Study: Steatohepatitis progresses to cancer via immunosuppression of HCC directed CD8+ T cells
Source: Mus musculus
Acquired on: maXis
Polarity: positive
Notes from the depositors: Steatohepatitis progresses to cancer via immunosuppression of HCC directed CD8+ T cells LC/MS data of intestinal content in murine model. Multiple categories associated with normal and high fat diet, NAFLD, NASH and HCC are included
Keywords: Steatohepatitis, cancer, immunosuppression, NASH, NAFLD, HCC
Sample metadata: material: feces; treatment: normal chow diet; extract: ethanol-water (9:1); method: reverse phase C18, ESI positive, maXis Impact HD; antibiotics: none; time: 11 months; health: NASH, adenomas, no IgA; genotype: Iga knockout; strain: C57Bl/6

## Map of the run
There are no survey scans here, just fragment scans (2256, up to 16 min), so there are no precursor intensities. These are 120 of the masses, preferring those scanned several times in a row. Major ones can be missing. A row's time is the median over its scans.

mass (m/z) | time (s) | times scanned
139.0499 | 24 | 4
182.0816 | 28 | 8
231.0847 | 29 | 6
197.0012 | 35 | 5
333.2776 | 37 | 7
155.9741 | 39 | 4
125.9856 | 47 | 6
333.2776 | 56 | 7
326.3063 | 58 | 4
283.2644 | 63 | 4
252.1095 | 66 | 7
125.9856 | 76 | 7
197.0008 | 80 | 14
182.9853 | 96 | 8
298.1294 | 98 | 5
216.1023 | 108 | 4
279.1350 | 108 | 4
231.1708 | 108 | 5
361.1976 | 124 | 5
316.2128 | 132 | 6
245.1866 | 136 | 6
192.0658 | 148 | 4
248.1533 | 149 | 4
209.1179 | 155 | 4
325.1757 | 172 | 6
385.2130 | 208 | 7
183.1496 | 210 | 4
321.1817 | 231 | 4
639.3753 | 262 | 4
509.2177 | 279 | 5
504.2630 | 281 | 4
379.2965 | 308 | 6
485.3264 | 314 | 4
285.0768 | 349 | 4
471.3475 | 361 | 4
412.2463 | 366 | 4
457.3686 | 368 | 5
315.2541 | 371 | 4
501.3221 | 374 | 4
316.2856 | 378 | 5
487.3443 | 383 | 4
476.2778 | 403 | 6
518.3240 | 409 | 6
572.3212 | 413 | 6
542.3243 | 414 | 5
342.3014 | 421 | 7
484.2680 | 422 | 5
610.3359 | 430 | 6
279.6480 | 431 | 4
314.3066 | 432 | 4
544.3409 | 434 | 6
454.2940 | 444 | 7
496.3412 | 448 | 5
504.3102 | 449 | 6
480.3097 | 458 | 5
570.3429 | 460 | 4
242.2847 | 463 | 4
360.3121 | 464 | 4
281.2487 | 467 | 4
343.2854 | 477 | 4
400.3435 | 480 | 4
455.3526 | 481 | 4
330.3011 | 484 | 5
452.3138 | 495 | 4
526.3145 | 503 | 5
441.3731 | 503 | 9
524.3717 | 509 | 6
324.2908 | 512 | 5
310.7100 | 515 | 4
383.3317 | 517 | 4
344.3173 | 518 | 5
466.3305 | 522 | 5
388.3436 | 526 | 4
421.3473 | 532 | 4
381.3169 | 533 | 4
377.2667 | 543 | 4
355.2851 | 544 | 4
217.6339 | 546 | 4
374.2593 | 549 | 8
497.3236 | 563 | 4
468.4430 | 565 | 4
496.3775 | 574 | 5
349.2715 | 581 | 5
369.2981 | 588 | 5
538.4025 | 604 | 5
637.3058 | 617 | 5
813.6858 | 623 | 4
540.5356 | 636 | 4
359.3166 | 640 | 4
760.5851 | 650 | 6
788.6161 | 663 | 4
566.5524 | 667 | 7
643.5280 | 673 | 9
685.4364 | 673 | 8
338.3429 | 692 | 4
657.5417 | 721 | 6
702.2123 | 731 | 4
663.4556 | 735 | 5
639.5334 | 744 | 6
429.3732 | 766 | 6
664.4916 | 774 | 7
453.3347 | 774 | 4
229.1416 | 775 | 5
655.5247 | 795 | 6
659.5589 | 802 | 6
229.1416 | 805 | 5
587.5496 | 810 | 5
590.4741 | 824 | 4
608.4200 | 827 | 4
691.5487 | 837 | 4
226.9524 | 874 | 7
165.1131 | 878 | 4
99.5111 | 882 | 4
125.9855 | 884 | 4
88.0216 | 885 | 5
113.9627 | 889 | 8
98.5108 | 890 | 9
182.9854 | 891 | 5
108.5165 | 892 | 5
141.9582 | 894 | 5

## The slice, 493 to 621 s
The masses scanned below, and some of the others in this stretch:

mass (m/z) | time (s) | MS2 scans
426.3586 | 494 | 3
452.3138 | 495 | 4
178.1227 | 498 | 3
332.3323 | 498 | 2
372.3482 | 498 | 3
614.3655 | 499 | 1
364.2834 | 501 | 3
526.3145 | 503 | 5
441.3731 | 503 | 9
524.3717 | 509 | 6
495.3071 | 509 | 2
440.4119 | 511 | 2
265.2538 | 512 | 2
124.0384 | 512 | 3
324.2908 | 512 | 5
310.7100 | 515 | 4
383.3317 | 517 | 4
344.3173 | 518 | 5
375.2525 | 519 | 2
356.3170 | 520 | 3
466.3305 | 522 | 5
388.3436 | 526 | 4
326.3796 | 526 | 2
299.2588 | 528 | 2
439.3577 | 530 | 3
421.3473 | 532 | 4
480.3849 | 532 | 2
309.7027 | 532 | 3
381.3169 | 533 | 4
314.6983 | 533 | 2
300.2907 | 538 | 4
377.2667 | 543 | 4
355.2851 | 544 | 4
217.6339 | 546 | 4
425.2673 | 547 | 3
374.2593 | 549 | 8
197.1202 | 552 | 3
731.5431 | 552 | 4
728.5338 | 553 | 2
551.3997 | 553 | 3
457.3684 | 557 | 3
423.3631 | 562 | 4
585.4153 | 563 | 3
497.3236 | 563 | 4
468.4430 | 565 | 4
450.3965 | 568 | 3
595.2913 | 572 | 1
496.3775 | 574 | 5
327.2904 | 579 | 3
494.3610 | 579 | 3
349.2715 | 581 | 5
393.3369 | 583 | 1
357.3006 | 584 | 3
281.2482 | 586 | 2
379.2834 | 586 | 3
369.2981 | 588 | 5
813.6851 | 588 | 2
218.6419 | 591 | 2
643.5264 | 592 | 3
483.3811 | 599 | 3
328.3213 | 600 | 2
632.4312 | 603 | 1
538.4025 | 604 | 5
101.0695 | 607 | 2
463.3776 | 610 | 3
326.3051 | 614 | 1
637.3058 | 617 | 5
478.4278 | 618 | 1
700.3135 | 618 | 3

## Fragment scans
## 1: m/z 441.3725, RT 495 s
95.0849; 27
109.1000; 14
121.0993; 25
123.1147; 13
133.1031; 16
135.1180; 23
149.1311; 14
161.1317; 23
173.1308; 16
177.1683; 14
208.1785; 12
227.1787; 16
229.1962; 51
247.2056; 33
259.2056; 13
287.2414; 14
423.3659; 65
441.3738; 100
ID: The ion is C30H49O2+.

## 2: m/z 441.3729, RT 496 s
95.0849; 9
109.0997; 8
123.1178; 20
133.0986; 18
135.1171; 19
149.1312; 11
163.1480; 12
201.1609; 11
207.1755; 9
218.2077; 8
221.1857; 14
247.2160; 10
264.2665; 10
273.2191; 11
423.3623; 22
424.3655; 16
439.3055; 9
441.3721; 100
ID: The ion is C30H49O2+.

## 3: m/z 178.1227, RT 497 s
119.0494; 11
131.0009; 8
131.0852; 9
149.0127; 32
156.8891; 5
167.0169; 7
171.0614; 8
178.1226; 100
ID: Tentative composition C11H16NO+.

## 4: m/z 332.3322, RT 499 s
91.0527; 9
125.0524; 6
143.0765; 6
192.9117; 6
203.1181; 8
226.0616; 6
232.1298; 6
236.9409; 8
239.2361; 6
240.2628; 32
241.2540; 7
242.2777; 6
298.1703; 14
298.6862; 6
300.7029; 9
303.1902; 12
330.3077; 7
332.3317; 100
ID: Tentative composition C23H42N+.

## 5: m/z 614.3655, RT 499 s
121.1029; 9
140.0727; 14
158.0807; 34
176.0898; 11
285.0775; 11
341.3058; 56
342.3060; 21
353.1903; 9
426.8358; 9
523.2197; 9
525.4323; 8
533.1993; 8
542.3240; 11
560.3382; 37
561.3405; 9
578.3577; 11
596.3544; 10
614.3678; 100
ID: Mass differences fit H2O to 596.3544.

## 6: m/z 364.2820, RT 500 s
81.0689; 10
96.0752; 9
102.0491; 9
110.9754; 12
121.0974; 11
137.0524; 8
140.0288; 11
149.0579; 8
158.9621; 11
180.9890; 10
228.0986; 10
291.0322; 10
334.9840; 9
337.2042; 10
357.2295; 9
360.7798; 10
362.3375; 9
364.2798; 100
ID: The ion is C20H39NNaO3+. Another ion of the same compound would help confirm this.

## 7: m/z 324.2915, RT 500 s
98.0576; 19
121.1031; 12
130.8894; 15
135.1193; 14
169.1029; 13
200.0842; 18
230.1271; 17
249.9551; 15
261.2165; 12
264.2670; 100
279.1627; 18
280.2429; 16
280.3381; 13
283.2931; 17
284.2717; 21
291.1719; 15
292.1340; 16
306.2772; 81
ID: The ion is C20H38NO2+. Much of the strong signal is not assigned to this ion.

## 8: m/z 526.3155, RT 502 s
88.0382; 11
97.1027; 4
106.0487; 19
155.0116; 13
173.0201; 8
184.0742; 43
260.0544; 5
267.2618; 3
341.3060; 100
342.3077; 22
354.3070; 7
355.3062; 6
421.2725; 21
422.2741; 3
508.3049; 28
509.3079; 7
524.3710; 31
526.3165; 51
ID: Probably LPS 18:0, C24H48NO9P, as [M+H]+.
Peak formulas, by exact mass: 88.0382 C3H6NO2+ | 106.0487 C3H8NO3+ | 173.0201 C3H10O6P+ | 184.0742 C5H15NO4P+ | 341.3060 C21H41O3+ (C3H8NO6P lost) | 421.2725 C21H42O6P+ (C3H7NO3 lost) | 508.3049 C24H47NO8P+ (H2O lost) | 526.3165 C24H49NO9P+ (precursor)

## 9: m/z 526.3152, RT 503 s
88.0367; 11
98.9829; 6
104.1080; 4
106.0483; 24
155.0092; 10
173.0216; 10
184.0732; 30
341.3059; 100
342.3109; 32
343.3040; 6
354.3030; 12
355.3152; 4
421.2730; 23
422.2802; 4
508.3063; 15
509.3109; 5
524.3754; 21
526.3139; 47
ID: A weak lead: LPS 18:0, C24H48NO9P, [M+H]+.
Peak formulas, by exact mass: 104.1080 C5H14NO+ | 155.0092 C3H8O5P+ | 173.0216 C3H10O6P+ | 184.0732 C5H15NO4P+ | 341.3059 C21H41O3+ (C3H8NO6P lost) | 421.2730 C21H42O6P+ (C3H7NO3 lost) | 508.3063 C24H47NO8P+ (H2O lost) | 526.3139 C24H49NO9P+ (precursor)

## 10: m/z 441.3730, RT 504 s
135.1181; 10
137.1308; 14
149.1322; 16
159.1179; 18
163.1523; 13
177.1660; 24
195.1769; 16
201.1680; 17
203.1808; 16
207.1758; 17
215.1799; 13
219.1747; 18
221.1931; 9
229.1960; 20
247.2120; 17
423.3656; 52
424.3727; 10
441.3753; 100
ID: The ion is C30H49O2+. This scan alone may not settle the call.

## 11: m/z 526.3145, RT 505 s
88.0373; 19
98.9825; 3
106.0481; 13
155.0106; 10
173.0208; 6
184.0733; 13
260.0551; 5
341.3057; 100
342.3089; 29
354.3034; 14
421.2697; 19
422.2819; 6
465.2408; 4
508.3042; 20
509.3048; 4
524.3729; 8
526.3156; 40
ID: Probably LPS 18:0, C24H48NO9P, as [M+H]+.
Peak formulas, by exact mass: 155.0106 C3H8O5P+ | 173.0208 C3H10O6P+ | 184.0733 C5H15NO4P+ | 341.3057 C21H41O3+ (C3H8NO6P lost) | 421.2697 C21H42O6P+ (C3H7NO3 lost) | 508.3042 C24H47NO8P+ (H2O lost) | 526.3156 C24H49NO9P+ (precursor)

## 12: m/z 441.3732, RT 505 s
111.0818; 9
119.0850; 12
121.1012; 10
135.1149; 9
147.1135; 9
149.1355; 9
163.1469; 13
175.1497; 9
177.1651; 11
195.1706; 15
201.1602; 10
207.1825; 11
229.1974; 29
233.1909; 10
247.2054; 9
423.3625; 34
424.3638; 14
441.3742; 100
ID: The ion is C30H49O2+.

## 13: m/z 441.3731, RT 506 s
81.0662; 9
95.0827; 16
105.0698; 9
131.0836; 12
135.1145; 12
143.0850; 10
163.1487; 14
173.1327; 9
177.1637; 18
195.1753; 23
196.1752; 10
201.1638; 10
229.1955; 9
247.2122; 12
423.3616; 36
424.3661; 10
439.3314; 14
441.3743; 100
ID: The ion is C30H49O2+.

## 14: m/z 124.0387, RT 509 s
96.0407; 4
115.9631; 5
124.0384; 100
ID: The ion is C6H6NO2+. This scan alone may not settle the call.

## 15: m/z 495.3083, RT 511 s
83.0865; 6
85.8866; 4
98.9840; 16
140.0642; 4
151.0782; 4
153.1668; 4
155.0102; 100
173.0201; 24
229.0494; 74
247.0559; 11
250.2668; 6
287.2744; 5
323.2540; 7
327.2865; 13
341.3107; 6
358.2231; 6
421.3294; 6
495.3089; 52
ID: Probably LPG O-18:2, C24H47O8P, as [M+H]+.
Peak formulas, by exact mass: 83.0865 C6H11+ | 98.9840 H4O4P+ | 155.0102 C3H8O5P+ | 173.0201 C3H10O6P+ | 247.0559 C6H16O8P+ | 287.2744 C21H35+ | 495.3089 C24H48O8P+ (precursor)

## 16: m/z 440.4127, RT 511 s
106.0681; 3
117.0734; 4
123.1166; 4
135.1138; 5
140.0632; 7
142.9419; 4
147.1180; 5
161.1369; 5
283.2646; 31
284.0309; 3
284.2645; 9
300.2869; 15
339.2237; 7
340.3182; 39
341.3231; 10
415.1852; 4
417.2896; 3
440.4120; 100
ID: Tentative composition C27H54NO3+. This scan alone may not settle the call.

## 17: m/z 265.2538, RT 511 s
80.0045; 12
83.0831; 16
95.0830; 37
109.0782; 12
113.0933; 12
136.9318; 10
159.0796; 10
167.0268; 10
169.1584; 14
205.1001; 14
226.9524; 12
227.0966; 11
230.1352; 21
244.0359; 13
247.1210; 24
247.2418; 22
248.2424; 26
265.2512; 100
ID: The ion is C18H33O+. This scan alone may not settle the call. Much of the strong signal is not assigned to this ion.

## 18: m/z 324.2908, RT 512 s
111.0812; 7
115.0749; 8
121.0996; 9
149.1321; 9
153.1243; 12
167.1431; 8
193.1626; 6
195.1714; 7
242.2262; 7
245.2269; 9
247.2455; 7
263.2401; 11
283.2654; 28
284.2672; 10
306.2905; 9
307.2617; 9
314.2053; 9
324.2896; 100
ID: Tentative composition C20H38NO2+.

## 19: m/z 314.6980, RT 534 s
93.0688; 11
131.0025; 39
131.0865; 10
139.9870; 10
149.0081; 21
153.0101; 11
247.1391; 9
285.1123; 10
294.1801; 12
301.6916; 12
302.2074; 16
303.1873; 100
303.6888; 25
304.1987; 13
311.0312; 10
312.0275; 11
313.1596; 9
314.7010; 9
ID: Unknown.

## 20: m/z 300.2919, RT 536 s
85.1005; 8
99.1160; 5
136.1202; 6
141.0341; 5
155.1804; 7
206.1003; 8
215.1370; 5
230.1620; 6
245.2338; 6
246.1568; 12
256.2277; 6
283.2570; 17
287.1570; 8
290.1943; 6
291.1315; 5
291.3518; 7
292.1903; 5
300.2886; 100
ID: Tentative composition C18H38NO2+. This scan alone may not settle the call.

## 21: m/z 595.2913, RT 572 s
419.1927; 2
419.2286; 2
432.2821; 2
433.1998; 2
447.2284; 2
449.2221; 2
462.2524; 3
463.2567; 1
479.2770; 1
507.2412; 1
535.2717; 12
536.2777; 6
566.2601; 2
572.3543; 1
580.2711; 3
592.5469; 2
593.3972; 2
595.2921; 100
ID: Tentative composition C35H39N4O5+. This scan alone may not settle the call.
Peak formulas, by exact mass: 419.2286 C21H31N4O5+ (C14H8 lost) | 432.2821 C33H36+• | 447.2284 C27H31N2O4+ (C8H8N2O lost) | 449.2221 C30H29N2O2+ (C5H10N2O3 lost) | 462.2524 C31H32N3O+ (C4H7NO4 lost) | 507.2412 C31H31N4O3+ (C4H8O2 lost) | 535.2717 C33H35N4O3+ (C2H4O2 lost) | 580.2711 C34H36N4O5+• | 595.2921 C35H39N4O5+ (precursor)

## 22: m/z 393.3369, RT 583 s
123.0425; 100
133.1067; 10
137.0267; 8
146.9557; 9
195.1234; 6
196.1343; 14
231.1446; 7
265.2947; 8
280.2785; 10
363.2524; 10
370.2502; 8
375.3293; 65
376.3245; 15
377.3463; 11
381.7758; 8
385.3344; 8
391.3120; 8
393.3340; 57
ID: The ion is C25H45O3+. This scan alone may not settle the call. Much of the strong signal is not assigned to this ion.

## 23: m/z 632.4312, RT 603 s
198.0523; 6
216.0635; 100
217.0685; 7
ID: Formula candidates: C32H62N3O7S+ 0.10.

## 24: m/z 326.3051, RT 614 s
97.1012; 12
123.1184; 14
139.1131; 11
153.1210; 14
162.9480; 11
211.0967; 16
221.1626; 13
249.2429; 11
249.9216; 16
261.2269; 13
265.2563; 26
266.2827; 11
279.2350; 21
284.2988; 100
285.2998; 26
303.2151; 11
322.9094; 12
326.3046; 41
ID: The ion is C20H40NO2+. Much of the strong signal is not assigned to this ion.

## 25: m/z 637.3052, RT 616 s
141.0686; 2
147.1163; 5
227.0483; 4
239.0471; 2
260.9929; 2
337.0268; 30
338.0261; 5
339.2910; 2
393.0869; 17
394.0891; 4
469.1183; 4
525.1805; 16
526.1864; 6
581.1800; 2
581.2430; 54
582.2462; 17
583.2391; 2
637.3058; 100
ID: Tentative composition C33H51O8P2+.
Structure candidates for C33H50O8P2 [M+H]+, most likely first: CC(C)(C)c1ccc(OP2(=O)OCC3(CO2)COP(=O)(Oc2ccc(C(C)(C)C)cc2C(C)(C)C)OC3)c(C(C)(C)C)c1, p=47% | other, p=53%
Peak formulas, by exact mass: 147.1163 C11H15+ | 239.0471 C11H12O4P+ | 339.2910 C21H39O3+ | 393.0869 C15H23O8P2+ | 469.1183 C21H27O8P2+ (C12H24 lost) | 525.1805 C25H35O8P2+ (C8H16 lost) | 581.2430 C29H43O8P2+ (C4H8 lost) | 637.3058 C33H51O8P2+ (precursor)

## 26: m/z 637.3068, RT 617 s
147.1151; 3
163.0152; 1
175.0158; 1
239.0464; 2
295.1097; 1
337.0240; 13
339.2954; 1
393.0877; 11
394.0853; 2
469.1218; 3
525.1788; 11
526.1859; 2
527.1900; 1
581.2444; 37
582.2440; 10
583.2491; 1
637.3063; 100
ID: Tentative composition C33H51O8P2+.
Structure candidates for C33H50O8P2 [M+H]+, most likely first: CC(C)(C)c1ccc(OP2(=O)OCC3(CO2)COP(=O)(Oc2ccc(C(C)(C)C)cc2C(C)(C)C)OC3)c(C(C)(C)C)c1, p=47% | other, p=53%
Peak formulas, by exact mass: 239.0464 C11H12O4P+ | 393.0877 C15H23O8P2+ | 525.1788 C25H35O8P2+ (C8H16 lost) | 581.2444 C29H43O8P2+ (C4H8 lost) | 637.3063 C33H51O8P2+ (precursor)

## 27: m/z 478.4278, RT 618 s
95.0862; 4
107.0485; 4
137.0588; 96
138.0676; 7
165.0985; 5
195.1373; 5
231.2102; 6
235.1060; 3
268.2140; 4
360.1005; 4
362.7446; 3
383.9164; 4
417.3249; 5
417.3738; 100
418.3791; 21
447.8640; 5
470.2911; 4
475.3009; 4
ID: Formula candidates: C30H56NO3+ 0.59. If right, neutral C30H55NO3, [M+H]+. Assuming C30H56NO3+: assigned ions: 417.3738 C28H49O2+, 231.2102 C17H27+, 195.1373 C12H19O2+, 137.0588 C8H9O2+.

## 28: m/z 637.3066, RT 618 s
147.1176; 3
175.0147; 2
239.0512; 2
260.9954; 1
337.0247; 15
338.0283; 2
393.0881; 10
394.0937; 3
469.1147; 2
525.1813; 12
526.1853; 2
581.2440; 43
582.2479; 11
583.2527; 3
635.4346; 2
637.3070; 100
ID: Tentative composition C33H51O8P2+.
Structure candidates for C33H50O8P2 [M+H]+, most likely first: CC(C)(C)c1ccc(OP2(=O)OCC3(CO2)COP(=O)(Oc2ccc(C(C)(C)C)cc2C(C)(C)C)OC3)c(C(C)(C)C)c1, p=47% | other, p=53%
Peak formulas, by exact mass: 147.1176 C11H15+ | 175.0147 C6H8O4P+ | 393.0881 C15H23O8P2+ | 469.1147 C21H27O8P2+ (C12H24 lost) | 525.1813 C25H35O8P2+ (C8H16 lost) | 581.2440 C29H43O8P2+ (C4H8 lost) | 637.3070 C33H51O8P2+ (precursor)

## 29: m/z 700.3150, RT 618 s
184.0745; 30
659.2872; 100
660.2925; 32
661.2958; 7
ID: Formula candidates: C40H46NO10+ 0.09.

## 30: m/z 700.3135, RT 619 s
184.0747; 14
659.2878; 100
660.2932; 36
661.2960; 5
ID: Formula candidates: C40H46NO10+ 0.16.

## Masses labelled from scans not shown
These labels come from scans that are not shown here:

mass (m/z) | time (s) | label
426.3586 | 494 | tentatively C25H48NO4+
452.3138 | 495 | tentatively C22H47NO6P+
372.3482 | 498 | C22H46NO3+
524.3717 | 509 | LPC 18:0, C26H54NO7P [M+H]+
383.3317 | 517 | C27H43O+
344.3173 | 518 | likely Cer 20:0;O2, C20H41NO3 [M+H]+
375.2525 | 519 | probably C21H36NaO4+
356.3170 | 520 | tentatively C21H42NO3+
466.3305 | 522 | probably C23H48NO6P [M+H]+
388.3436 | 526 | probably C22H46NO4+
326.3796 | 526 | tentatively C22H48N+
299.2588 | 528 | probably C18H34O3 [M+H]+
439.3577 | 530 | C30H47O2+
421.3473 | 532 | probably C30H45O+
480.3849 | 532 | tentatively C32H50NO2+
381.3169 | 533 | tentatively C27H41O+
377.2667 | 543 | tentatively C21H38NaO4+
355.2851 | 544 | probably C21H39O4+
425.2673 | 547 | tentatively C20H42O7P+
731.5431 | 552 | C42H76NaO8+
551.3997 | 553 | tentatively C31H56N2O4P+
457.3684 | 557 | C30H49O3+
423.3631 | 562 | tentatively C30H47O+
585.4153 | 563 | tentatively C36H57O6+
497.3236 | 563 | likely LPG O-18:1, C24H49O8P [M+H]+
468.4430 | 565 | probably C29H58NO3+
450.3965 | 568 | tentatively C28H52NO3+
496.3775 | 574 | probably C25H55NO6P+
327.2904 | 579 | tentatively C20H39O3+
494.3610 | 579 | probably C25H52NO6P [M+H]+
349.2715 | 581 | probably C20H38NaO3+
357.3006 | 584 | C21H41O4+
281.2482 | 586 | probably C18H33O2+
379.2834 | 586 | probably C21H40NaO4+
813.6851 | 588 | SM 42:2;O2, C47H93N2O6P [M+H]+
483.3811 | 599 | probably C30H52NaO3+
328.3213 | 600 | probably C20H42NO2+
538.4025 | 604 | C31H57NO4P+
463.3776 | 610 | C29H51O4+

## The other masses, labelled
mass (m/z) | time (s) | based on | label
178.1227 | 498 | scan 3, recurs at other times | tentatively C11H16NO+ (perhaps background, or a peak's tail)
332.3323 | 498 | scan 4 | tentatively C23H42N+
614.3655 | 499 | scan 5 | unassigned
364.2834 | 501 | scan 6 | probably C20H39NNaO3+
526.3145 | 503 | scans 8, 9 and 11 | likely LPS 18:0, C24H48NO9P [M+H]+
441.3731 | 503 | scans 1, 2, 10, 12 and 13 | probably C30H49O2+
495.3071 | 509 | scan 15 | likely LPG O-18:2, C24H47O8P [M+H]+
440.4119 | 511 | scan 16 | tentatively C27H54NO3+
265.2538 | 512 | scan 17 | probably C18H33O+ (the spectrum may be mixed)
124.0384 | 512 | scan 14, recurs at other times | probably C6H6NO2+ (perhaps background, or a peak's tail)
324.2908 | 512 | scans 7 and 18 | probably C20H38NO2+ (the spectrum may be mixed)
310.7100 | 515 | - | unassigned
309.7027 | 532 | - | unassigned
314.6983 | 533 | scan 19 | unassigned
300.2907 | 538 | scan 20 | tentatively C18H38NO2+
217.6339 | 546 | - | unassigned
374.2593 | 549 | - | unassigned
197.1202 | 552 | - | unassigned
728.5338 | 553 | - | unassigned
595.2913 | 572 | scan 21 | tentatively C35H39N4O5+
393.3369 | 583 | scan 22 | probably C25H45O3+ (the spectrum may be mixed)
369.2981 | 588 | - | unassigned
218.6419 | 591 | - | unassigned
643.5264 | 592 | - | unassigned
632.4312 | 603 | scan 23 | unassigned
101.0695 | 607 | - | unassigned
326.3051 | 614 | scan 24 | probably C20H40NO2+ (the spectrum may be mixed)
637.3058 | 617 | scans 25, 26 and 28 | tentatively C33H51O8P2+
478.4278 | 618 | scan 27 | unassigned
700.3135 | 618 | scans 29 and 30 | unassigned